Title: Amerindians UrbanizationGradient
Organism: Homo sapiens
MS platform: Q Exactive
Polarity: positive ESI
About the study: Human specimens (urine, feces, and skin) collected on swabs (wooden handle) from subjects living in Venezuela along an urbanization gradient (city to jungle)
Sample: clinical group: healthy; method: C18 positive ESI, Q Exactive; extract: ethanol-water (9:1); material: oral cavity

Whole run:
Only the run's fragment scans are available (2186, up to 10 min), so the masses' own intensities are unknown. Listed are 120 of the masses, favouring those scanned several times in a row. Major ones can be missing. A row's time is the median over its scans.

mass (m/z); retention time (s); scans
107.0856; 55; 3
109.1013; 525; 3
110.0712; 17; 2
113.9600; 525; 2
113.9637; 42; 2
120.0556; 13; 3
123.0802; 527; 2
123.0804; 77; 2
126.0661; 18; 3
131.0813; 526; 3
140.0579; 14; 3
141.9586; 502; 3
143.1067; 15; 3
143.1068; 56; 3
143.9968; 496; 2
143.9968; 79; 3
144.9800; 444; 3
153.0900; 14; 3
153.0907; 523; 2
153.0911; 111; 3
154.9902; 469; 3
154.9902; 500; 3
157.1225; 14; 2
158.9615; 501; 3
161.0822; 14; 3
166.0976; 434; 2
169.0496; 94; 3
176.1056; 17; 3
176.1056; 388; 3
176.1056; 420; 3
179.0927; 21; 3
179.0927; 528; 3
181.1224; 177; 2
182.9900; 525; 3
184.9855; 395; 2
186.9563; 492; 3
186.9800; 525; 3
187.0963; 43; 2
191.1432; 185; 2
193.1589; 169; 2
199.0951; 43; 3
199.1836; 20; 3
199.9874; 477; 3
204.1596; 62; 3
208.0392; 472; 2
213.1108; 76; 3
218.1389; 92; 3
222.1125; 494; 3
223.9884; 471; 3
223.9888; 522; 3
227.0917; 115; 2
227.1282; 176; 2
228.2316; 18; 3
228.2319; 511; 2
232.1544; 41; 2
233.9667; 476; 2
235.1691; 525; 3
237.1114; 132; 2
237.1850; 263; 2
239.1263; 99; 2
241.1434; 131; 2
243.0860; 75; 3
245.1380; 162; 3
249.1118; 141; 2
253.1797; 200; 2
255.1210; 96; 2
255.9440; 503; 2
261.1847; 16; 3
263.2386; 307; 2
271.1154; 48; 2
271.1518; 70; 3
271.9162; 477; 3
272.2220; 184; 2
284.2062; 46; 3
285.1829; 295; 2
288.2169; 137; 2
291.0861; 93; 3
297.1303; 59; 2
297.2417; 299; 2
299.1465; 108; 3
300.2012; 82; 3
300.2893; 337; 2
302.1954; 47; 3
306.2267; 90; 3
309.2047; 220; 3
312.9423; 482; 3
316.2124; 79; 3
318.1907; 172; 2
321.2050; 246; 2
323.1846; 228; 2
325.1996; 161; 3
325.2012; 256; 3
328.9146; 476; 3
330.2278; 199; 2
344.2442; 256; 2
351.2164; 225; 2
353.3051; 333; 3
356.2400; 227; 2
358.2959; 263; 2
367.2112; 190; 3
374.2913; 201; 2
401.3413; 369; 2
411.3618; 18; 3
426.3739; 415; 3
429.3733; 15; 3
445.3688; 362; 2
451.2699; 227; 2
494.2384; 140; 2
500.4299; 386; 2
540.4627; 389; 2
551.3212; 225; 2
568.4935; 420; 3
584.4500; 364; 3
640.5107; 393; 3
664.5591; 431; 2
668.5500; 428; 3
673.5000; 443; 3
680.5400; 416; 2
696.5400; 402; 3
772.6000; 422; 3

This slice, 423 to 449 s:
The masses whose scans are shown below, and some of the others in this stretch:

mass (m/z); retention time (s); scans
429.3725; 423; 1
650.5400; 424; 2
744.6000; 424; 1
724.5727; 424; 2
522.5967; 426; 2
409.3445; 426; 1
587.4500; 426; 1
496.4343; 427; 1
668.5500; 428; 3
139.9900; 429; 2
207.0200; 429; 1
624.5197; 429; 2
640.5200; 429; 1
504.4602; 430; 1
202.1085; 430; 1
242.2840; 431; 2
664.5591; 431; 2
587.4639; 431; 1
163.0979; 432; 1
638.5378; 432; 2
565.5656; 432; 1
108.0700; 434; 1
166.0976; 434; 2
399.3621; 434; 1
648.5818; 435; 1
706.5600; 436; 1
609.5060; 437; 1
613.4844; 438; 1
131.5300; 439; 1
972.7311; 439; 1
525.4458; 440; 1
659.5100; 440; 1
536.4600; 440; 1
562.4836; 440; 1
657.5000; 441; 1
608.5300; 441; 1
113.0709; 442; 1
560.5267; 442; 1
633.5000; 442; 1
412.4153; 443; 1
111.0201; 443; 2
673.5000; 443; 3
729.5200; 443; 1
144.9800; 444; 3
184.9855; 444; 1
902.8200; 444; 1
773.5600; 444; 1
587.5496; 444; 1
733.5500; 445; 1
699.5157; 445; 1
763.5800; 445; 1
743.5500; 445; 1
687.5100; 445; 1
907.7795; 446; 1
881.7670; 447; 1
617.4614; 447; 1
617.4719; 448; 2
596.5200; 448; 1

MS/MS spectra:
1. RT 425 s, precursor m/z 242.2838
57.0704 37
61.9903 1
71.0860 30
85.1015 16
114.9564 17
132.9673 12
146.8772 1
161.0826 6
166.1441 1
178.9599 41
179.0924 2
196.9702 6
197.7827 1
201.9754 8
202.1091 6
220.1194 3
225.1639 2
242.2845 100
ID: Ion formula C16H36N+; adduct and structure open.

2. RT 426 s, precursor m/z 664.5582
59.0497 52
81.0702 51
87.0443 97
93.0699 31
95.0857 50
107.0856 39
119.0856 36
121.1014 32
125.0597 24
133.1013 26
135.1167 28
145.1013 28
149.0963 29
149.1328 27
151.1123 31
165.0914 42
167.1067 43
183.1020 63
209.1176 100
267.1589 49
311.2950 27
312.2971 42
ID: Fragments with one fitting formula: 151.1123 C10H15O+, 149.1328 C11H17+, 149.0963 C10H13O+, 145.1013 C11H13+, 119.0856 C9H11+, 107.0856 C8H11+, 95.0857 C7H11+, 93.0699 C7H9+, 87.0443 C4H7O2+, 81.0702 C6H9+, 59.0497 C3H7O+. Formula: undetermined. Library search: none.

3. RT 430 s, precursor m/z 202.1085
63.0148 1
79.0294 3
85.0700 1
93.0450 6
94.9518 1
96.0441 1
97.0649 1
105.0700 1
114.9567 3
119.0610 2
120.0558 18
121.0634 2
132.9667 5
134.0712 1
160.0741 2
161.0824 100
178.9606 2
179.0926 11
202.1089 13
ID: Ion formula C10H12N5+; adduct and structure open.
Annotated peaks: 93.0450: C5H5N2+; 120.0558: C6H6N3+ (C4H6N2 lost); 161.0824: C8H9N4+ (C2H3N lost); 202.1089: C10H12N5+ (precursor)

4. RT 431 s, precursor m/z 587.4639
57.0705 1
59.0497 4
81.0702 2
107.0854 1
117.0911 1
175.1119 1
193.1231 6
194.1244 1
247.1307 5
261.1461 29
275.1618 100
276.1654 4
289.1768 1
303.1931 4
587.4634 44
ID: Formula candidates: C35H64NaO5+ 0.10. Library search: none.

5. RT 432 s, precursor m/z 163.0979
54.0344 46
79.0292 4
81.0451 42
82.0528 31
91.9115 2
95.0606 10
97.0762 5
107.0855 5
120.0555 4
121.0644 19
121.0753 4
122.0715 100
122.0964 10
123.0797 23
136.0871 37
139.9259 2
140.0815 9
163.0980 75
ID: Ion formula C8H11N4+; adduct and structure open.
Annotated peaks: 54.0344: C3H4N+; 81.0451: C4H5N2+ (C4H6N2 lost); 95.0606: C5H7N2+ (C3H4N2 lost); 97.0762: C5H9N2+ (C3H2N2 lost); 120.0555: C6H6N3+ (C2H5N lost); 121.0644: C6H7N3+•; 122.0715: C6H8N3+ (C2H3N lost); 136.0871: C7H10N3+ (HCN lost); 163.0980: C8H11N4+ (precursor)

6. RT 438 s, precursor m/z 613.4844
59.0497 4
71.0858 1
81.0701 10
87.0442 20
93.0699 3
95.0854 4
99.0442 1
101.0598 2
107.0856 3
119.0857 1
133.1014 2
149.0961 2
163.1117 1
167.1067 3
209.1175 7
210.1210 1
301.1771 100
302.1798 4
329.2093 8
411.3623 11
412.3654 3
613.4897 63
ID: Fragments with one fitting formula: 87.0442 C4H7O2+, 81.0701 C6H9+. Formula: undetermined. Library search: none.

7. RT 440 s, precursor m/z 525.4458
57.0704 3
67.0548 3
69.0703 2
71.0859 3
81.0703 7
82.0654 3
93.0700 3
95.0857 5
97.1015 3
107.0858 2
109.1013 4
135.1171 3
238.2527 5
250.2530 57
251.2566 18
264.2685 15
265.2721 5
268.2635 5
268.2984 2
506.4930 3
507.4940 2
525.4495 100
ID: Fragments with one fitting formula: 109.1013 C8H13+, 95.0857 C7H11+, 93.0700 C7H9+, 82.0654 C5H8N+, 81.0703 C6H9+. Formula: undetermined. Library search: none.

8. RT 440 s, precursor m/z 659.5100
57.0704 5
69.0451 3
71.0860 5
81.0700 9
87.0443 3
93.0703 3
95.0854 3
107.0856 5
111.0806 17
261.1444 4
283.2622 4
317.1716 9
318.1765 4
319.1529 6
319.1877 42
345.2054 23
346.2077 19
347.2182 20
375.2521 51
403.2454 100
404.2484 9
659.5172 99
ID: Fragments with one fitting formula: 111.0806 C7H11O+, 107.0856 C8H11+, 81.0700 C6H9+, 57.0704 C4H9+. Formula: undetermined. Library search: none.

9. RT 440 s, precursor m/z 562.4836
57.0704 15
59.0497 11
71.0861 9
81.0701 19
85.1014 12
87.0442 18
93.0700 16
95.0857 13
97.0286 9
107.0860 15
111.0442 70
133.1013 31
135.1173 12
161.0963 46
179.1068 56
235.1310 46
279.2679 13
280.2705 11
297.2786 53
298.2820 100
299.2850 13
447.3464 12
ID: Fragments with one fitting formula: 111.0442 C6H7O2+, 107.0860 C8H11+, 97.0286 C5H5O2+, 95.0857 C7H11+, 93.0700 C7H9+, 87.0442 C4H7O2+, 85.1014 C6H13+, 81.0701 C6H9+, 71.0861 C5H11+, 59.0497 C3H7O+, 57.0704 C4H9+. Formula: undetermined. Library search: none.

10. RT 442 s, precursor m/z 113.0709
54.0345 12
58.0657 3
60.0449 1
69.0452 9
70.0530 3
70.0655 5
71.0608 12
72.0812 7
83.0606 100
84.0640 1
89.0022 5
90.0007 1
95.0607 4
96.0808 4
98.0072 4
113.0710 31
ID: Ion formula C5H9N2O+; adduct and structure open.
Structure candidates for C5H8N2O [M+H]+, most likely first: 2H-pyrimidin-1-ylmethanol, OCN1C=CC=NC1: 24%; N#CCCN1COC1 (in silico): 3%; not listed: 73%
Annotated peaks: 54.0345: C3H4N+ (C2H5NO lost); 69.0452: C3H5N2+ (C2H4O lost); 70.0655: C4H8N+ (HNCO lost); 71.0608: C3H7N2+ (C2H2O lost); 83.0606: C4H7N2+ (CH2O lost); 113.0710: C5H9N2O+ (precursor)

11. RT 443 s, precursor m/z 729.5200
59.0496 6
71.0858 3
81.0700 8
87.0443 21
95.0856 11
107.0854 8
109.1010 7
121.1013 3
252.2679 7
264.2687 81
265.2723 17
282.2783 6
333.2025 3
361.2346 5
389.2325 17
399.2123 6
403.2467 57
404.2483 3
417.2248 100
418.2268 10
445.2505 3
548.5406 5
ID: Fragments with one fitting formula: 109.1010 C8H13+, 107.0854 C8H11+, 95.0856 C7H11+, 87.0443 C4H7O2+, 81.0700 C6H9+, 59.0496 C3H7O+. Formula candidates: C39H74N2O8P+ 0.10. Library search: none.

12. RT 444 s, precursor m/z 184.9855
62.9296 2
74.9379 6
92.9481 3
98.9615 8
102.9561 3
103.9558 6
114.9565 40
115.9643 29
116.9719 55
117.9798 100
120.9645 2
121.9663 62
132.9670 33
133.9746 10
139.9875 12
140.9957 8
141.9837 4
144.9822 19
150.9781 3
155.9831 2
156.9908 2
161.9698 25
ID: Reads as inorganic or metal-containing ion.

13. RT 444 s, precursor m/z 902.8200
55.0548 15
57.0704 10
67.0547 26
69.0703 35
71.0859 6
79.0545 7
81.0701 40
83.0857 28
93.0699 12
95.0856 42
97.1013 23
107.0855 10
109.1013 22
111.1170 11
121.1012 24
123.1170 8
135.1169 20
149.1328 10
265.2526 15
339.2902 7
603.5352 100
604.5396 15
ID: Level 3: TG 54:3 | C57H104O6 | [M+NH4]+. Sum composition; the individual chains are not resolved.
Annotated peaks: 55.0548: C4H7+; 57.0704: C4H9+; 67.0547: C5H7+; 69.0703: C5H9+; 71.0859: C5H11+; 79.0545: C6H7+; 81.0701: C6H9+; 83.0857: C6H11+; 93.0699: C7H9+; 95.0856: C7H11+; 97.1013: C7H13+; 107.0855: C8H11+; 109.1013: C8H13+; 111.1170: C8H15+; 123.1170: C9H15+; 149.1328: C11H17+; 265.2526: C18H33O+; 339.2902: C21H39O3+; 603.5352: C39H71O4+

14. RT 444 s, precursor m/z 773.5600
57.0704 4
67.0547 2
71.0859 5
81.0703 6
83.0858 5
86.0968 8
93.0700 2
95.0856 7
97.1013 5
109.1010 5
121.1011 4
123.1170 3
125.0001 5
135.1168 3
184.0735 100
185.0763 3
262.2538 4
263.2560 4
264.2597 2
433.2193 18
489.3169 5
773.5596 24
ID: Fragments with one fitting formula: 95.0856 C7H11+, 86.0968 C5H12N+, 81.0703 C6H9+, 71.0859 C5H11+. Formula: undetermined. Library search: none.

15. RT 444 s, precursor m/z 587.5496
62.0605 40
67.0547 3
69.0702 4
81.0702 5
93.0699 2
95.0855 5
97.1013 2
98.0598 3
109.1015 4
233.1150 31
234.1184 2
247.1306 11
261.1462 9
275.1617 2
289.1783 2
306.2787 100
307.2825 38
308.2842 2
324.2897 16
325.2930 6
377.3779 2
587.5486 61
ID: Tentatively N-[2-(hexadecanoylamino)ethyl]octadecanamide, CCCCCCCCCCCCCCCCCC(=O)NCCNC(=O)CCCCCCCCCCCCCCC or a related isomer (C36H72N2O2, [M+Na]+). This ion alone may not settle the call.
Annotated peaks: 62.0605: C2H8NO+; 69.0702: C5H9+; 81.0702: C6H9+; 95.0855: C7H11+; 324.2897: C20H38NO2+; 587.5486: C36H72N2NaO2+ (precursor)

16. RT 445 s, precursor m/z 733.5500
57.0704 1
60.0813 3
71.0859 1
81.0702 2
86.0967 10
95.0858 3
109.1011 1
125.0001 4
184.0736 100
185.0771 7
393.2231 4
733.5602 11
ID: Best ion formula, uncertain: C39H78N2O8P+.
Annotated peaks: 86.0967: C5H12N+; 125.0001: C2H6O4P+; 184.0736: C5H15NO4P+

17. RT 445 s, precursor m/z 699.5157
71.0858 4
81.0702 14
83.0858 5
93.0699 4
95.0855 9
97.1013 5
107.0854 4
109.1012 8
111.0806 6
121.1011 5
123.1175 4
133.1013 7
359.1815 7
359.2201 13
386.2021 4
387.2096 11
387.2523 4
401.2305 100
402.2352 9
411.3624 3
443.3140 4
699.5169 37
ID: Fragments with one fitting formula: 111.0806 C7H11O+, 109.1012 C8H13+, 97.1013 C7H13+, 95.0855 C7H11+, 83.0858 C6H11+, 81.0702 C6H9+. Formula: undetermined. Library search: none.

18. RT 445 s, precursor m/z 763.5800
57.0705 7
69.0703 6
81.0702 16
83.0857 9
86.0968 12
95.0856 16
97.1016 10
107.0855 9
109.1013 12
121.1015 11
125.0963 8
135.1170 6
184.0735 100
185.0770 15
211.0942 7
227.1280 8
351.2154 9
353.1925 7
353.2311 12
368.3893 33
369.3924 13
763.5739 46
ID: Fragments with one fitting formula: 109.1013 C8H13+, 107.0855 C8H11+, 97.1016 C7H13+, 95.0856 C7H11+, 86.0968 C5H12N+, 83.0857 C6H11+, 81.0702 C6H9+, 69.0703 C5H9+, 57.0705 C4H9+. Formula: undetermined. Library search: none.

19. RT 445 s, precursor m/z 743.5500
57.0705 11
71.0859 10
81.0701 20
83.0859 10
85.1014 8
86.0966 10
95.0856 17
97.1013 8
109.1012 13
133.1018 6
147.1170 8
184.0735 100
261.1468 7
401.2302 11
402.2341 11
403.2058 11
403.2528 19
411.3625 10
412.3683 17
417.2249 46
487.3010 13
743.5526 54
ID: Fragments with one fitting formula: 147.1170 C11H15+, 109.1012 C8H13+, 97.1013 C7H13+, 95.0856 C7H11+, 86.0966 C5H12N+, 85.1014 C6H13+, 83.0859 C6H11+, 81.0701 C6H9+, 71.0859 C5H11+, 57.0705 C4H9+. Formula: undetermined. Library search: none.

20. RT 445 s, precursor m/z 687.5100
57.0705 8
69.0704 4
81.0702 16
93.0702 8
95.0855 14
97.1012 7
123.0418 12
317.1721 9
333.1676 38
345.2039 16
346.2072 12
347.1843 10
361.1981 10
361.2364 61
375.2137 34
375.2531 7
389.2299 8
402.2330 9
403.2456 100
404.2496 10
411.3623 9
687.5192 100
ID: Fragments with one fitting formula: 97.1012 C7H13+, 95.0855 C7H11+, 93.0702 C7H9+, 81.0702 C6H9+, 57.0705 C4H9+. Formula: undetermined. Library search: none.

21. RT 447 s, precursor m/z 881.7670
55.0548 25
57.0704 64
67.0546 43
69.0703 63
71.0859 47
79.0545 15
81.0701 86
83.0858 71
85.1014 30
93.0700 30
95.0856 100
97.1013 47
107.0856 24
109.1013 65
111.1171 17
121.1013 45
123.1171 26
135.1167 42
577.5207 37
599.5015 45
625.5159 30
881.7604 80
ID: Fragments with one fitting formula: 123.1171 C9H15+, 111.1171 C8H15+, 109.1013 C8H13+, 107.0856 C8H11+, 97.1013 C7H13+, 95.0856 C7H11+, 93.0700 C7H9+, 85.1014 C6H13+, 83.0858 C6H11+, 81.0701 C6H9+, 79.0545 C6H7+, 71.0859 C5H11+, 69.0703 C5H9+, 67.0546 C5H7+, 57.0704 C4H9+, 55.0548 C4H7+. Formula: undetermined. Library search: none.

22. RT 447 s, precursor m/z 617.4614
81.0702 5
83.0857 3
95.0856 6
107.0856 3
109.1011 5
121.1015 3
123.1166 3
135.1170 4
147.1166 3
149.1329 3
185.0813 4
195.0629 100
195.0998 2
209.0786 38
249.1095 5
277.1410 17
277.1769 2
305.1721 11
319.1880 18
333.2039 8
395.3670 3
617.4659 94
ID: Fragments with one fitting formula: 95.0856 C7H11+, 81.0702 C6H9+. Formula: undetermined. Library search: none.

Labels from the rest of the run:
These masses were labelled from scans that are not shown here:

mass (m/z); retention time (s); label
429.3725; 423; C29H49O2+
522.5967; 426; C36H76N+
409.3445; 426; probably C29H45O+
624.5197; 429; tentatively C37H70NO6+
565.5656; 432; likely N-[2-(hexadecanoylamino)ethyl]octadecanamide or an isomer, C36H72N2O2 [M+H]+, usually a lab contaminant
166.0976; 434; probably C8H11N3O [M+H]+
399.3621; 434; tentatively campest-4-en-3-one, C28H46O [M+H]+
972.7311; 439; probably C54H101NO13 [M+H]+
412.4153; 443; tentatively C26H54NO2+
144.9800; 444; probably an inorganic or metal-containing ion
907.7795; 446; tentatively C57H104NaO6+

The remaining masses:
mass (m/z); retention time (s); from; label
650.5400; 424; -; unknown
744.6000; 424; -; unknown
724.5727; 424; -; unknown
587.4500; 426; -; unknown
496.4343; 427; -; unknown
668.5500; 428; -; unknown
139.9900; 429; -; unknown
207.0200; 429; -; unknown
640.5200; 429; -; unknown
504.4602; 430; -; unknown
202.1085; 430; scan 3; C10H12N5+
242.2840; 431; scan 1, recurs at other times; probably C16H36N+ (perhaps background, or a peak's tail)
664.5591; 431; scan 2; unknown
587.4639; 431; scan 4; unknown
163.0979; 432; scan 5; C8H11N4+
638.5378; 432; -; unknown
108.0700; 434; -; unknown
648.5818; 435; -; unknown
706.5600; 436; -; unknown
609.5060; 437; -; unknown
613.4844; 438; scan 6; unknown
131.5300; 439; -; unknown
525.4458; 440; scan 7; unknown
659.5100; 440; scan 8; unknown
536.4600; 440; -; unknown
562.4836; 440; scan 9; unknown
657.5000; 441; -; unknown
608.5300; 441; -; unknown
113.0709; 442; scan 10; C5H9N2O+
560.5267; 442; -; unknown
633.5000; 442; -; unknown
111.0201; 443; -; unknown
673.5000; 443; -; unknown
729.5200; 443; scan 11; unknown
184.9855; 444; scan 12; probably an inorganic or metal-containing ion
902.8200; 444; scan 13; TG 54:3, C57H104O6 [M+NH4]+
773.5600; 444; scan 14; unknown
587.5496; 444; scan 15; tentatively N-[2-(hexadecanoylamino)ethyl]octadecanamide or an isomer, C36H72N2O2 [M+Na]+, usually a lab contaminant
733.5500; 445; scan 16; tentatively C39H78N2O8P+
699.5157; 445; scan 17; unknown
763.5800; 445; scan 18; unknown
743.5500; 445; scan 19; unknown
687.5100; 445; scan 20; unknown
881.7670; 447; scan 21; unknown
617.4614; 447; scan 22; unknown
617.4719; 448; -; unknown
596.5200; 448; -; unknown